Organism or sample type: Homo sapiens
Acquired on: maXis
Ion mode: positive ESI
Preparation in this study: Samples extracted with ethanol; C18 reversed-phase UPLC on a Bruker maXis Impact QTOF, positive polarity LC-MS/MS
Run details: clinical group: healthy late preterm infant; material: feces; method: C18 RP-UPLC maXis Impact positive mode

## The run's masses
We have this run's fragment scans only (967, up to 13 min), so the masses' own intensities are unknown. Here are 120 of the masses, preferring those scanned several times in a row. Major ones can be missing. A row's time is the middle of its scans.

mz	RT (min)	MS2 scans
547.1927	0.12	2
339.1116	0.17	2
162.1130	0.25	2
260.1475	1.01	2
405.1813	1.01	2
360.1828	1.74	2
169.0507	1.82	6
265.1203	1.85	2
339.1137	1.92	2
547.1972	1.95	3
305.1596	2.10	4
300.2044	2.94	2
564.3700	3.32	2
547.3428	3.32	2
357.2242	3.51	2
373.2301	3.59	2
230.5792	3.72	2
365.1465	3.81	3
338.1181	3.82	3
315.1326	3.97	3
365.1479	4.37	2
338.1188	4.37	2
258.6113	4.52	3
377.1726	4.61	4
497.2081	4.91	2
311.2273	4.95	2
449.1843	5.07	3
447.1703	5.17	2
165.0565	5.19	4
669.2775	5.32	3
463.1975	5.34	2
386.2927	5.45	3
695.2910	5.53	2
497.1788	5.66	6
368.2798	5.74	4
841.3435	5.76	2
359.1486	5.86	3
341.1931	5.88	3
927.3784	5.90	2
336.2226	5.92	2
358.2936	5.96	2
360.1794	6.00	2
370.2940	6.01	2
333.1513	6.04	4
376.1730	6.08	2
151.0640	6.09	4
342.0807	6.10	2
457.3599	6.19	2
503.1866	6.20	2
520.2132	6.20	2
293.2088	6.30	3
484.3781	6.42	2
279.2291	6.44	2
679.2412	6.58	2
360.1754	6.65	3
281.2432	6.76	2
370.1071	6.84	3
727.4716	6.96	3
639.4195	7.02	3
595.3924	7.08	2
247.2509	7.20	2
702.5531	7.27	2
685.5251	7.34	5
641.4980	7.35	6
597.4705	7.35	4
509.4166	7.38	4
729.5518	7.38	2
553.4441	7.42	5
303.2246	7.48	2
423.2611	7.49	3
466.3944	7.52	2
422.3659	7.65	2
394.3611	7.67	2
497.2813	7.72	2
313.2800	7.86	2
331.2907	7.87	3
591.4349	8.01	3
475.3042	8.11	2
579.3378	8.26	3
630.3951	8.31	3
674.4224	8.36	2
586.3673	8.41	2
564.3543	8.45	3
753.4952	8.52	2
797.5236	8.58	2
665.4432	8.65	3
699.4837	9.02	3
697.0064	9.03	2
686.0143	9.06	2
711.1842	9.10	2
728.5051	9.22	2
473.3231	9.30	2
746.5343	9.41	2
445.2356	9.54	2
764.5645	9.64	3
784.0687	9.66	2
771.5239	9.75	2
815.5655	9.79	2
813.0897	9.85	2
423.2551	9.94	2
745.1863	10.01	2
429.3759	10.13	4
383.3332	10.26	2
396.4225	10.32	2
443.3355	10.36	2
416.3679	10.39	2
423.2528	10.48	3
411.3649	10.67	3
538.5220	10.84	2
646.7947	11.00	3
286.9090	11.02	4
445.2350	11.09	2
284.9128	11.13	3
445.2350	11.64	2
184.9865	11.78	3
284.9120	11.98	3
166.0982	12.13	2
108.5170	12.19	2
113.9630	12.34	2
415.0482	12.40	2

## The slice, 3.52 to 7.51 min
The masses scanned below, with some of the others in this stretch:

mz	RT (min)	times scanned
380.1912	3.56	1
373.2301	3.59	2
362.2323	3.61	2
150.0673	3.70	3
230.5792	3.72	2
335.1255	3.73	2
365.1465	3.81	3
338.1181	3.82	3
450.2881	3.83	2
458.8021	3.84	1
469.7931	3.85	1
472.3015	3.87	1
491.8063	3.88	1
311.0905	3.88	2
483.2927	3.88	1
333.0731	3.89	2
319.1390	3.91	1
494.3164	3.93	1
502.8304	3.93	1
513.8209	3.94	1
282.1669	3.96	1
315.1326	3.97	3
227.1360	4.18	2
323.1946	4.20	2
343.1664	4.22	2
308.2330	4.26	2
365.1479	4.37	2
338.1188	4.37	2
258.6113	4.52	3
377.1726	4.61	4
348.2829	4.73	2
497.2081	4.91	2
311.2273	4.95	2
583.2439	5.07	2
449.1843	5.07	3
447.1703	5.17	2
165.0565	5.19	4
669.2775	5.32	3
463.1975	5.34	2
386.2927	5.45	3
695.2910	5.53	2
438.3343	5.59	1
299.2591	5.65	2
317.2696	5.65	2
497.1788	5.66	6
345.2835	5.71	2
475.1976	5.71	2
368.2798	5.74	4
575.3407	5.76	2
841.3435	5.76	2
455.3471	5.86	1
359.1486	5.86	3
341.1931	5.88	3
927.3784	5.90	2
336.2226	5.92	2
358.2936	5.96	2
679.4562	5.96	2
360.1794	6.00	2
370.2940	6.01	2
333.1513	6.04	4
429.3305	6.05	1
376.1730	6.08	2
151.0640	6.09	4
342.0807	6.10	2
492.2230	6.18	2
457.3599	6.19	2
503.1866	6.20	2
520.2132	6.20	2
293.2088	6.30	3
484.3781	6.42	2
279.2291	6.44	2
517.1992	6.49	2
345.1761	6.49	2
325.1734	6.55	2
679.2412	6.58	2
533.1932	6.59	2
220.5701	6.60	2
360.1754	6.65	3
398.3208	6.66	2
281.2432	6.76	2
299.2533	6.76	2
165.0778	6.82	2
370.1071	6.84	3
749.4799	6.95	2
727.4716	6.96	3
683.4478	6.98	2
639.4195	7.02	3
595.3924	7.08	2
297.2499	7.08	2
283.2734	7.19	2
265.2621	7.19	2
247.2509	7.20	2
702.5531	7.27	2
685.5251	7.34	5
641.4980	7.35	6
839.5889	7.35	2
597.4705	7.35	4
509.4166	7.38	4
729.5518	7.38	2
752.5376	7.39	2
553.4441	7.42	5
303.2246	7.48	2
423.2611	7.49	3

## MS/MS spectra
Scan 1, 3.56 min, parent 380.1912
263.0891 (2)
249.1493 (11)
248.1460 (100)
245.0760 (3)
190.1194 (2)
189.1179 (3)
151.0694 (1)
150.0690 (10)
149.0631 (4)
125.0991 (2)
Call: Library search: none. Formula candidates: C20H30NO4S+, score 0.13. Precursor loses C5H8O4 to 248.1460.

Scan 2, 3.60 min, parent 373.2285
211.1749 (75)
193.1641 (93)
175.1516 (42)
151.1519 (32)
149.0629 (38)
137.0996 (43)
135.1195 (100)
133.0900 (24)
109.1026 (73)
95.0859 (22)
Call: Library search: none. Formula: undetermined. Precursor loses C6H10O5 to 211.1749, C6H12O6 to 193.1641. Small ions: 109.1026 C8H13+.

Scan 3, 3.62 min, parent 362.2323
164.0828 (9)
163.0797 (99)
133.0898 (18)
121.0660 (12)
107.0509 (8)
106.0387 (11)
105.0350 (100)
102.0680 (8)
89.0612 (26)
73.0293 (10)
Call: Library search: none. Formula: undetermined. Small ions: 89.0612 C4H9O2+, 73.0293 C3H5O2+.

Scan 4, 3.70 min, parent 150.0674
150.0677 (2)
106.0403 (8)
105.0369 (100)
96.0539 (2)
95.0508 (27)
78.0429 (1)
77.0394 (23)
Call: Ion C7H8N3O+, likely [M+H]+ of C7H7N3O; structure open. Much of the strong signal is not assigned to this ion.

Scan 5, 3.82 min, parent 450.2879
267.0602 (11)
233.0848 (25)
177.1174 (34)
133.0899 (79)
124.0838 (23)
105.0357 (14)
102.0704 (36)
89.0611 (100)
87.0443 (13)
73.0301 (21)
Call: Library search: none. Formula: undetermined. Small ions: 89.0611 C4H9O2+, 87.0443 C4H7O2+, 73.0301 C3H5O2+.

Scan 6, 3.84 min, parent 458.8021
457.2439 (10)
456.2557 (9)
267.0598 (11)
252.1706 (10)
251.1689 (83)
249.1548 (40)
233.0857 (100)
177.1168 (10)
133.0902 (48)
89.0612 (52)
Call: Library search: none. Formula: undetermined. Small ions: 89.0612 C4H9O2+.

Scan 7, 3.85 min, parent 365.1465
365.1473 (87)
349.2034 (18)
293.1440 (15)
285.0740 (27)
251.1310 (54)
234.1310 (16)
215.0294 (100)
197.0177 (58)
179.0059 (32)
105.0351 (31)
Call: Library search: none. Formula candidates: C16H21N4O6+, score 0.16.

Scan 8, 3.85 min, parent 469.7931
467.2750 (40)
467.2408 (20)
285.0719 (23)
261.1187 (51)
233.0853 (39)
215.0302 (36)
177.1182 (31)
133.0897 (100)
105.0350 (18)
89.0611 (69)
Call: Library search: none. Formula: undetermined. Small ions: 89.0611 C4H9O2+.

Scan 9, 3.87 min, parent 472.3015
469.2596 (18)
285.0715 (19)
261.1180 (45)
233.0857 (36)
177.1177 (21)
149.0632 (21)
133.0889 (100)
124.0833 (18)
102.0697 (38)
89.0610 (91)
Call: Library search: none. Formula: undetermined. Small ions: 89.0610 C4H9O2+.

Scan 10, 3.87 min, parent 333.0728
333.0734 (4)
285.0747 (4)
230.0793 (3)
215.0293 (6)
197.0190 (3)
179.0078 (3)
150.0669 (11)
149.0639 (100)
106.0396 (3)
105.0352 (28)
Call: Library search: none. Formula candidates: C12H17N2O7S+, score 0.10.

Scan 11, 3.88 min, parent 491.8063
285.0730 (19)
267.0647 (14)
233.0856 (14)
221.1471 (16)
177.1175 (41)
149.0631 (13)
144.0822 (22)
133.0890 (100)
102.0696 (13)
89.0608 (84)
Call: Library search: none. Formula: undetermined. Small ions: 89.0608 C4H9O2+.

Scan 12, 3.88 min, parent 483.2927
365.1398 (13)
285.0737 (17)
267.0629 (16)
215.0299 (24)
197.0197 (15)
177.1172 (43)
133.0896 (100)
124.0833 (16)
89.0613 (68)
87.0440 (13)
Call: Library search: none. Formula: undetermined. Small ions: 89.0613 C4H9O2+, 87.0440 C4H7O2+.

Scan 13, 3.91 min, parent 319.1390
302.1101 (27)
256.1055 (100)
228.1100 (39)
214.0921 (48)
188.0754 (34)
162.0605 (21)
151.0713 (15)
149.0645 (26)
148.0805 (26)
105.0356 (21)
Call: Best ion formula, uncertain: C15H19N4O4+. A better scan would help confirm this. Estimated probability 0.72.
Peak formulas, by exact mass:
  256.1055 C14H14N3O2+ (loss of CH5NO2)
  151.0713 C4H11N2O4+
  105.0356 C7H5O+

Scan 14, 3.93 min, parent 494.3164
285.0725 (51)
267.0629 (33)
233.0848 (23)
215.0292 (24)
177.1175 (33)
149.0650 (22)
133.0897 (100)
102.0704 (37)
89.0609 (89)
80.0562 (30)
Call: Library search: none. Formula: undetermined. Small ions: 89.0609 C4H9O2+.

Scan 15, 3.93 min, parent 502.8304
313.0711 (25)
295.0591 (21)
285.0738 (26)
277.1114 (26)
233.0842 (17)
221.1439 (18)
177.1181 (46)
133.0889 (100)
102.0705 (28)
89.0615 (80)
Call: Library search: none. Formula: undetermined. Small ions: 89.0615 C4H9O2+.

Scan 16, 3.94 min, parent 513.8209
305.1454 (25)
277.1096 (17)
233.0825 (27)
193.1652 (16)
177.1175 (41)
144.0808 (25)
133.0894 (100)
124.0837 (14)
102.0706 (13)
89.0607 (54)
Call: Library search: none. Formula: undetermined. Small ions: 89.0607 C4H9O2+.

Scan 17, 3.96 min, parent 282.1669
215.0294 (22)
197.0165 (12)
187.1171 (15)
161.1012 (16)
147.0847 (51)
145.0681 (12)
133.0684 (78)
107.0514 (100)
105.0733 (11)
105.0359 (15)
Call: Best ion formula, uncertain: C15H24NO4+. Much of the strong signal is not assigned to this ion.

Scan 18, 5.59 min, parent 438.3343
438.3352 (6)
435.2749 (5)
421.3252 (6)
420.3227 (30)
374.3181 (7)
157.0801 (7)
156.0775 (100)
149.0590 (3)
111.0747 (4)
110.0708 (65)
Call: Ion C24H44N3O4+, likely [M+H]+ of C24H43N3O4; structure open. Estimated probability 0.99.
Peak formulas, by exact mass:
  438.3352 C24H44N3O4+ precursor
  420.3227 C24H42N3O3+ (loss of H2O)
  374.3181 C23H40N3O+ (loss of CH2O2 + H2O)
  156.0775 C6H10N3O2+
  110.0708 C5H8N3+

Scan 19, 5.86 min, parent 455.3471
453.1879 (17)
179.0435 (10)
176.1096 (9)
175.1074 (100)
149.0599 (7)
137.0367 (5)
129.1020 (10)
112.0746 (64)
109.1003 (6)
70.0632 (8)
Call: Best ion formula, uncertain: C25H47N2O5+. Estimated probability 0.80.
Peak formulas, by exact mass:
  179.0435 C8H7N2O3+
  175.1074 C7H15N2O3+
  149.0599 C9H9O2+
  137.0367 C6H5N2O2+
  129.1020 C6H13N2O+
  112.0746 C6H10NO+
  109.1003 C8H13+

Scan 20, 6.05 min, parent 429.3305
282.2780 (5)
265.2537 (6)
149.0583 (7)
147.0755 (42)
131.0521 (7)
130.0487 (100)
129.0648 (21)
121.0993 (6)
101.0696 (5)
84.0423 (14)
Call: Ion C23H45N2O5+, likely [M+H]+ of C23H44N2O5; structure open. Estimated probability 0.97. Class: Carboxylic acids and derivatives.
Peak formulas, by exact mass:
  282.2780 C18H36NO+
  265.2537 C18H33O+
  149.0583 C9H9O2+
  147.0755 C5H11N2O3+
  130.0487 C5H8NO3+
  129.0648 C5H9N2O2+
  121.0993 C4H13N2O2+
  101.0696 C4H9N2O+

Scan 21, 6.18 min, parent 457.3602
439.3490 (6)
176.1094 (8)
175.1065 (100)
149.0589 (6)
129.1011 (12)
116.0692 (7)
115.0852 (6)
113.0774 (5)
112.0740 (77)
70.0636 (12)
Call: Ion C25H49N2O5+, likely [M+H]+ of C25H48N2O5; structure open. Estimated probability 0.93.
Peak formulas, by exact mass:
  439.3490 C25H47N2O4+ (loss of H2O)
  175.1065 C7H15N2O3+
  149.0589 C9H9O2+
  129.1011 C6H13N2O+
  116.0692 C5H10NO2+
  115.0852 C5H11N2O+
  70.0636 C4H8N+
Candidates for C25H48N2O5 [M+H]+, with the chance of each:
  CCCCCCC(O)CCCCCCCCCCC(=O)NC(CCCNC(C)=O)C(=O)O (in silico) (0.07)
  CCCCCCC(O)CCCCCCCCCCC(=O)NCCCC(NC(C)=O)C(=O)O (in silico) (0.04)
  something else (0.89)

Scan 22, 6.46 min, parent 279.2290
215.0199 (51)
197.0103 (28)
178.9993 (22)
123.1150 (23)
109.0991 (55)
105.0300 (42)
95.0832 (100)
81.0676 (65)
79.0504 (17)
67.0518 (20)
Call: Best ion formula, uncertain: C18H31O2+. A better scan would help confirm this. Much of the strong signal is not assigned to this ion.

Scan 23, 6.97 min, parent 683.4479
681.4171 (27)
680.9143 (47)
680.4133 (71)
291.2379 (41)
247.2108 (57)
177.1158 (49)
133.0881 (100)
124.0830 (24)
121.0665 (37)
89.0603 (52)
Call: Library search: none. Formula: undetermined. Small ions: 89.0603 C4H9O2+.

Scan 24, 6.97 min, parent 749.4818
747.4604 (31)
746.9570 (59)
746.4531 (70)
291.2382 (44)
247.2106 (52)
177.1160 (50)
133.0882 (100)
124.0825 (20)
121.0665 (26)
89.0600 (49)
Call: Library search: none. Formula: undetermined. Small ions: 89.0600 C4H9O2+.

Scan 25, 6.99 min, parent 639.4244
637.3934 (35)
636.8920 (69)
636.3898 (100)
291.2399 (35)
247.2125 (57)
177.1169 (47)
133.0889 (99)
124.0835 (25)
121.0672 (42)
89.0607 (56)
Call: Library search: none. Formula: undetermined. Small ions: 89.0607 C4H9O2+.

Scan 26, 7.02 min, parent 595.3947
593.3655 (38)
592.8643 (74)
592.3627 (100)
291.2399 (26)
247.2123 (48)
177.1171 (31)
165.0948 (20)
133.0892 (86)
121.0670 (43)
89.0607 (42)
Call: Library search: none. Formula: undetermined. Small ions: 89.0607 C4H9O2+.

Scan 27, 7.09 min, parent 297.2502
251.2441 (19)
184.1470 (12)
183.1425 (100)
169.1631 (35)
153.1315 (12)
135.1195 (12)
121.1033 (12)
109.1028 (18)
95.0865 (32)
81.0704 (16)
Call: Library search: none. Formula: undetermined. Precursor loses CH2O2 to 251.2441. Small ions: 95.0865 C7H11+.

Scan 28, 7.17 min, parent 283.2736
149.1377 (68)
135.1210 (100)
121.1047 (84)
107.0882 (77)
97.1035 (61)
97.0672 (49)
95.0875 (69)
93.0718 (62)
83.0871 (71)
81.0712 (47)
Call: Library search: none. Formula: undetermined. Small ions: 95.0875 C7H11+, 83.0871 C6H11+, 81.0712 C6H9+.

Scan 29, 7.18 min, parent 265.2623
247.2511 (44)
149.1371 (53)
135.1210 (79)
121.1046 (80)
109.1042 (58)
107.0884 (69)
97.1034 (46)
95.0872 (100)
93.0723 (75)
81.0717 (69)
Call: Best ion formula, uncertain: C17H33N2+. Much of the strong signal is not assigned to this ion.

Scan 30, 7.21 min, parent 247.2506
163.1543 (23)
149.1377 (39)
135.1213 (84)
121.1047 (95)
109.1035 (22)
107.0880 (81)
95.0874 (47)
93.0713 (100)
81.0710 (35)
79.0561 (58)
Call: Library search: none. Formula: undetermined. Small ions: 163.1543 C6H19N4O+.

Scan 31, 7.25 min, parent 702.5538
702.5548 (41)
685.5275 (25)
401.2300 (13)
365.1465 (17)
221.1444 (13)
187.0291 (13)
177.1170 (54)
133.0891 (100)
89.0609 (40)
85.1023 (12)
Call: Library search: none. Formula: undetermined. Precursor loses NH3 to 685.5275. Small ions: 89.0609 C4H9O2+, 85.1023 C6H13+.

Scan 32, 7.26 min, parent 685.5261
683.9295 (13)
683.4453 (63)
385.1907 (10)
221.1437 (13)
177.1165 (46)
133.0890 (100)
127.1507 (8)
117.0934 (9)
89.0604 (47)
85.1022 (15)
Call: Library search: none. Formula: undetermined. Small ions: 89.0604 C4H9O2+, 85.1022 C6H13+.

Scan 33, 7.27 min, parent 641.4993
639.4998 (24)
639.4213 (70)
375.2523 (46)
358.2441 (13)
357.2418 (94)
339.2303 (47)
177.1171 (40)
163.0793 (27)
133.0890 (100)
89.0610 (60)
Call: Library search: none. Formula: undetermined. Small ions: 89.0610 C4H9O2+.

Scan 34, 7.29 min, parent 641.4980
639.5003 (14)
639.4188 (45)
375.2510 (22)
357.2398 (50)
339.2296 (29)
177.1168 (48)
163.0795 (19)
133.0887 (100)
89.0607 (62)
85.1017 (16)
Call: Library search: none. Formula: undetermined. Small ions: 89.0607 C4H9O2+, 85.1017 C6H13+.

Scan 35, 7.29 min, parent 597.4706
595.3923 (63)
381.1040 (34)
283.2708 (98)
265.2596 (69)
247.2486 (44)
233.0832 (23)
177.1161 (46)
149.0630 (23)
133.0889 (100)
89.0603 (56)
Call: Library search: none. Formula: undetermined. Small ions: 89.0603 C4H9O2+.

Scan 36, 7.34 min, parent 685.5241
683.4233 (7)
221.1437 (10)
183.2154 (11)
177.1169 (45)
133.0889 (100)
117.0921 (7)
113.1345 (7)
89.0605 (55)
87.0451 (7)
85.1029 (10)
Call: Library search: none. Formula: undetermined. Small ions: 113.1345 C8H17+, 89.0605 C4H9O2+, 87.0451 C4H7O2+, 85.1029 C6H13+.

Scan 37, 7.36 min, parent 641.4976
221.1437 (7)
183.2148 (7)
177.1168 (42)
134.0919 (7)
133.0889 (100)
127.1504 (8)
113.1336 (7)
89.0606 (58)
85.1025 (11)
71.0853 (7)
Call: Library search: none. Formula: undetermined. Small ions: 113.1336 C8H17+, 89.0606 C4H9O2+, 85.1025 C6H13+, 71.0853 C5H11+.

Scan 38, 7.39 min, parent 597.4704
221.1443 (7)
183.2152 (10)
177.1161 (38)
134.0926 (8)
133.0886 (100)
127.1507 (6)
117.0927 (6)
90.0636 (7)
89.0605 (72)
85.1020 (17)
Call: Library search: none. Formula: undetermined. Small ions: 89.0605 C4H9O2+, 85.1020 C6H13+.

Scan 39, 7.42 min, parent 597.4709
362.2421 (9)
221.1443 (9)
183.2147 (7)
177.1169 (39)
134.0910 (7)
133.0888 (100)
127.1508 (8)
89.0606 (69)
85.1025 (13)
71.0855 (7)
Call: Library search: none. Formula: undetermined. Small ions: 89.0606 C4H9O2+, 85.1025 C6H13+, 71.0855 C5H11+.

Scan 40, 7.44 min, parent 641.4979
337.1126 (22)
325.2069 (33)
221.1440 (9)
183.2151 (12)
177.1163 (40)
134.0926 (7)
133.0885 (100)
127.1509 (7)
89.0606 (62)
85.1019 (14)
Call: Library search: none. Formula: undetermined. Small ions: 89.0606 C4H9O2+, 85.1019 C6H13+.

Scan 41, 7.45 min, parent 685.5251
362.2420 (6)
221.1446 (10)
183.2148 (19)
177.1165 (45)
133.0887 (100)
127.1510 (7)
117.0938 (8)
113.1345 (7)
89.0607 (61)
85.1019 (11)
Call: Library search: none. Formula: undetermined. Small ions: 113.1345 C8H17+, 89.0607 C4H9O2+, 85.1019 C6H13+.

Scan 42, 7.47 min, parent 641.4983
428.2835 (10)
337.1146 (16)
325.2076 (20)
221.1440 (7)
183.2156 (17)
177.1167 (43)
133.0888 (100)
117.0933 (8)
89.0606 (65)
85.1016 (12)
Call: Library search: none. Formula: undetermined. Small ions: 89.0606 C4H9O2+, 85.1016 C6H13+.

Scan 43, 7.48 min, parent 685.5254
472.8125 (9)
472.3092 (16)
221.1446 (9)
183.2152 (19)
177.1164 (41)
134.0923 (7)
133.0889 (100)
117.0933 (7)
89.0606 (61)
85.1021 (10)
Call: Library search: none. Formula: undetermined. Small ions: 89.0606 C4H9O2+, 85.1021 C6H13+.

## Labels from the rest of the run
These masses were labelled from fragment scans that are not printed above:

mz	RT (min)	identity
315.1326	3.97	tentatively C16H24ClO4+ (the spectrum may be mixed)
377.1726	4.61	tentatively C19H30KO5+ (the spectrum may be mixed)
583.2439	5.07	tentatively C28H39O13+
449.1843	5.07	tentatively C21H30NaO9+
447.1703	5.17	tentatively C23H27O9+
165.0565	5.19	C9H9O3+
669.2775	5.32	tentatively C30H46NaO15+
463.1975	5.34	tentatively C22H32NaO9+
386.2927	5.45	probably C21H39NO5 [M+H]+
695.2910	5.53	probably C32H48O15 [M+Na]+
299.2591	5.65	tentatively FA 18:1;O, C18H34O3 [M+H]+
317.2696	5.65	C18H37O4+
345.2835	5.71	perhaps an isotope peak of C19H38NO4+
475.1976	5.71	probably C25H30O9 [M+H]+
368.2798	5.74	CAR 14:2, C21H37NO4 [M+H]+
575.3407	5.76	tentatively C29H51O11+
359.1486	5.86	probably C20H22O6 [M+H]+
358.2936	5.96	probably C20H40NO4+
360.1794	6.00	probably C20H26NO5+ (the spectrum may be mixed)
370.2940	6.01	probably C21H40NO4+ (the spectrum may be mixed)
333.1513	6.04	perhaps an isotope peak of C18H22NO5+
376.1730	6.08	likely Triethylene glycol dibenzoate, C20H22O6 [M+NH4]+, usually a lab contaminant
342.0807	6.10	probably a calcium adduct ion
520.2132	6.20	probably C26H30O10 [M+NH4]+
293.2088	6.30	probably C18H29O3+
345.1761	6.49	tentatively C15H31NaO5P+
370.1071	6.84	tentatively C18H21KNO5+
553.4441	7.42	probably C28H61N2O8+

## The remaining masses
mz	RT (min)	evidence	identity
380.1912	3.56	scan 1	unlabelled
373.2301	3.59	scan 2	unlabelled
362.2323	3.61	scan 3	unlabelled
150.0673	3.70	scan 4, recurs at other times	probably C7H7N3O [M+H]+ (the spectrum may be mixed) (perhaps background, or a peak's tail)
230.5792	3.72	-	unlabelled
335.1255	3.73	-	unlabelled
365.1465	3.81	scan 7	unlabelled
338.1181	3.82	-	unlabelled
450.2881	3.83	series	probably an ethoxylated polymer, one of a series with steps of C2H4O
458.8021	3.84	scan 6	unlabelled
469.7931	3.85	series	probably an ethoxylated polymer, one of a series with steps of C2H4O
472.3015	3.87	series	probably an ethoxylated polymer, one of a series with steps of C2H4O
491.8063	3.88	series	probably an ethoxylated polymer, one of a series with steps of C2H4O
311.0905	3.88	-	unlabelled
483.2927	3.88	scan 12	unlabelled
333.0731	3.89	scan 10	unlabelled
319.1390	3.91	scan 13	tentatively C15H19N4O4+
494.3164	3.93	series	probably an ethoxylated polymer, one of a series with steps of C2H4O
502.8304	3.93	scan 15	unlabelled
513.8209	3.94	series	probably an ethoxylated polymer, one of a series with steps of C2H4O
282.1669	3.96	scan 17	tentatively C15H24NO4+ (the spectrum may be mixed)
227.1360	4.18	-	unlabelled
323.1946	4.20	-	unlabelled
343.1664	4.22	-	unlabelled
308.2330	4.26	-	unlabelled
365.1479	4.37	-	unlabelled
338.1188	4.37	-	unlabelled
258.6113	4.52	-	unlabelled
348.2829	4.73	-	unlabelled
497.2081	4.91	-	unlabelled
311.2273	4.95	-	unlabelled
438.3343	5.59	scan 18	probably C24H43N3O4 [M+H]+
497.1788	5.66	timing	probably [M+Na]+ of the molecule that gives 475.1976 (C25H30O9)
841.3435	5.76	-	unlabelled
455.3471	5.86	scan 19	tentatively C25H47N2O5+
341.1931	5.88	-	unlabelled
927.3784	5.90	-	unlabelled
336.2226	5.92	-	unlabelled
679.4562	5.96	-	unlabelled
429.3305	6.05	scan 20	probably C23H44N2O5 [M+H]+
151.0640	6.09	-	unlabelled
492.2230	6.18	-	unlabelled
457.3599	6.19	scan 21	probably C25H48N2O5 [M+H]+
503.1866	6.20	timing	probably [M+H]+ of the molecule that gives 520.2132 (C26H30O10)
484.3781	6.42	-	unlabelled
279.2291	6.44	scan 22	tentatively C18H31O2+ (the spectrum may be mixed)
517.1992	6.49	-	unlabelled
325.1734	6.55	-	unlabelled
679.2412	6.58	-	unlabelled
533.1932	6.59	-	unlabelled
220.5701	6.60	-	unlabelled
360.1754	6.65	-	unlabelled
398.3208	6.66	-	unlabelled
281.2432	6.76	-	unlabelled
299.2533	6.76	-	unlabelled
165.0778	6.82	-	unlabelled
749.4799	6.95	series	probably an ethoxylated polymer, one of a series with steps of C2H4O
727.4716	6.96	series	probably an ethoxylated polymer, one of a series with steps of C2H4O
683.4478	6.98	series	probably an ethoxylated polymer, one of a series with steps of C2H4O
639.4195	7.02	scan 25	unlabelled
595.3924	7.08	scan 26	unlabelled
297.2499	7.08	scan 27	unlabelled
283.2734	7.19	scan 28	unlabelled
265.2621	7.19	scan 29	tentatively C17H33N2+ (the spectrum may be mixed)
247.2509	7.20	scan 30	unlabelled
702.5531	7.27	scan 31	unlabelled
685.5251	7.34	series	probably an ethoxylated polymer, one of a series with steps of C2H4O
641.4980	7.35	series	probably an ethoxylated polymer, one of a series with steps of C2H4O
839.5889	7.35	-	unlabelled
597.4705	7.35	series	probably an ethoxylated polymer, one of a series with steps of C2H4O
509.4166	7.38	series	probably an ethoxylated polymer, one of a series with steps of C2H4O
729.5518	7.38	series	probably an ethoxylated polymer, one of a series with steps of C2H4O
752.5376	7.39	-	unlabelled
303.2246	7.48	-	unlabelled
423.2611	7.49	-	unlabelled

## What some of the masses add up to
- At 5.71 min, 2 masses probably come from one molecule, C25H30O9: 475.1976 [M+H]+ and 497.1788 [M+Na]+.
- At 6.20 min, 2 masses probably come from one molecule, C26H30O10: 520.2132 [M+NH4]+ and 503.1866 [M+H]+.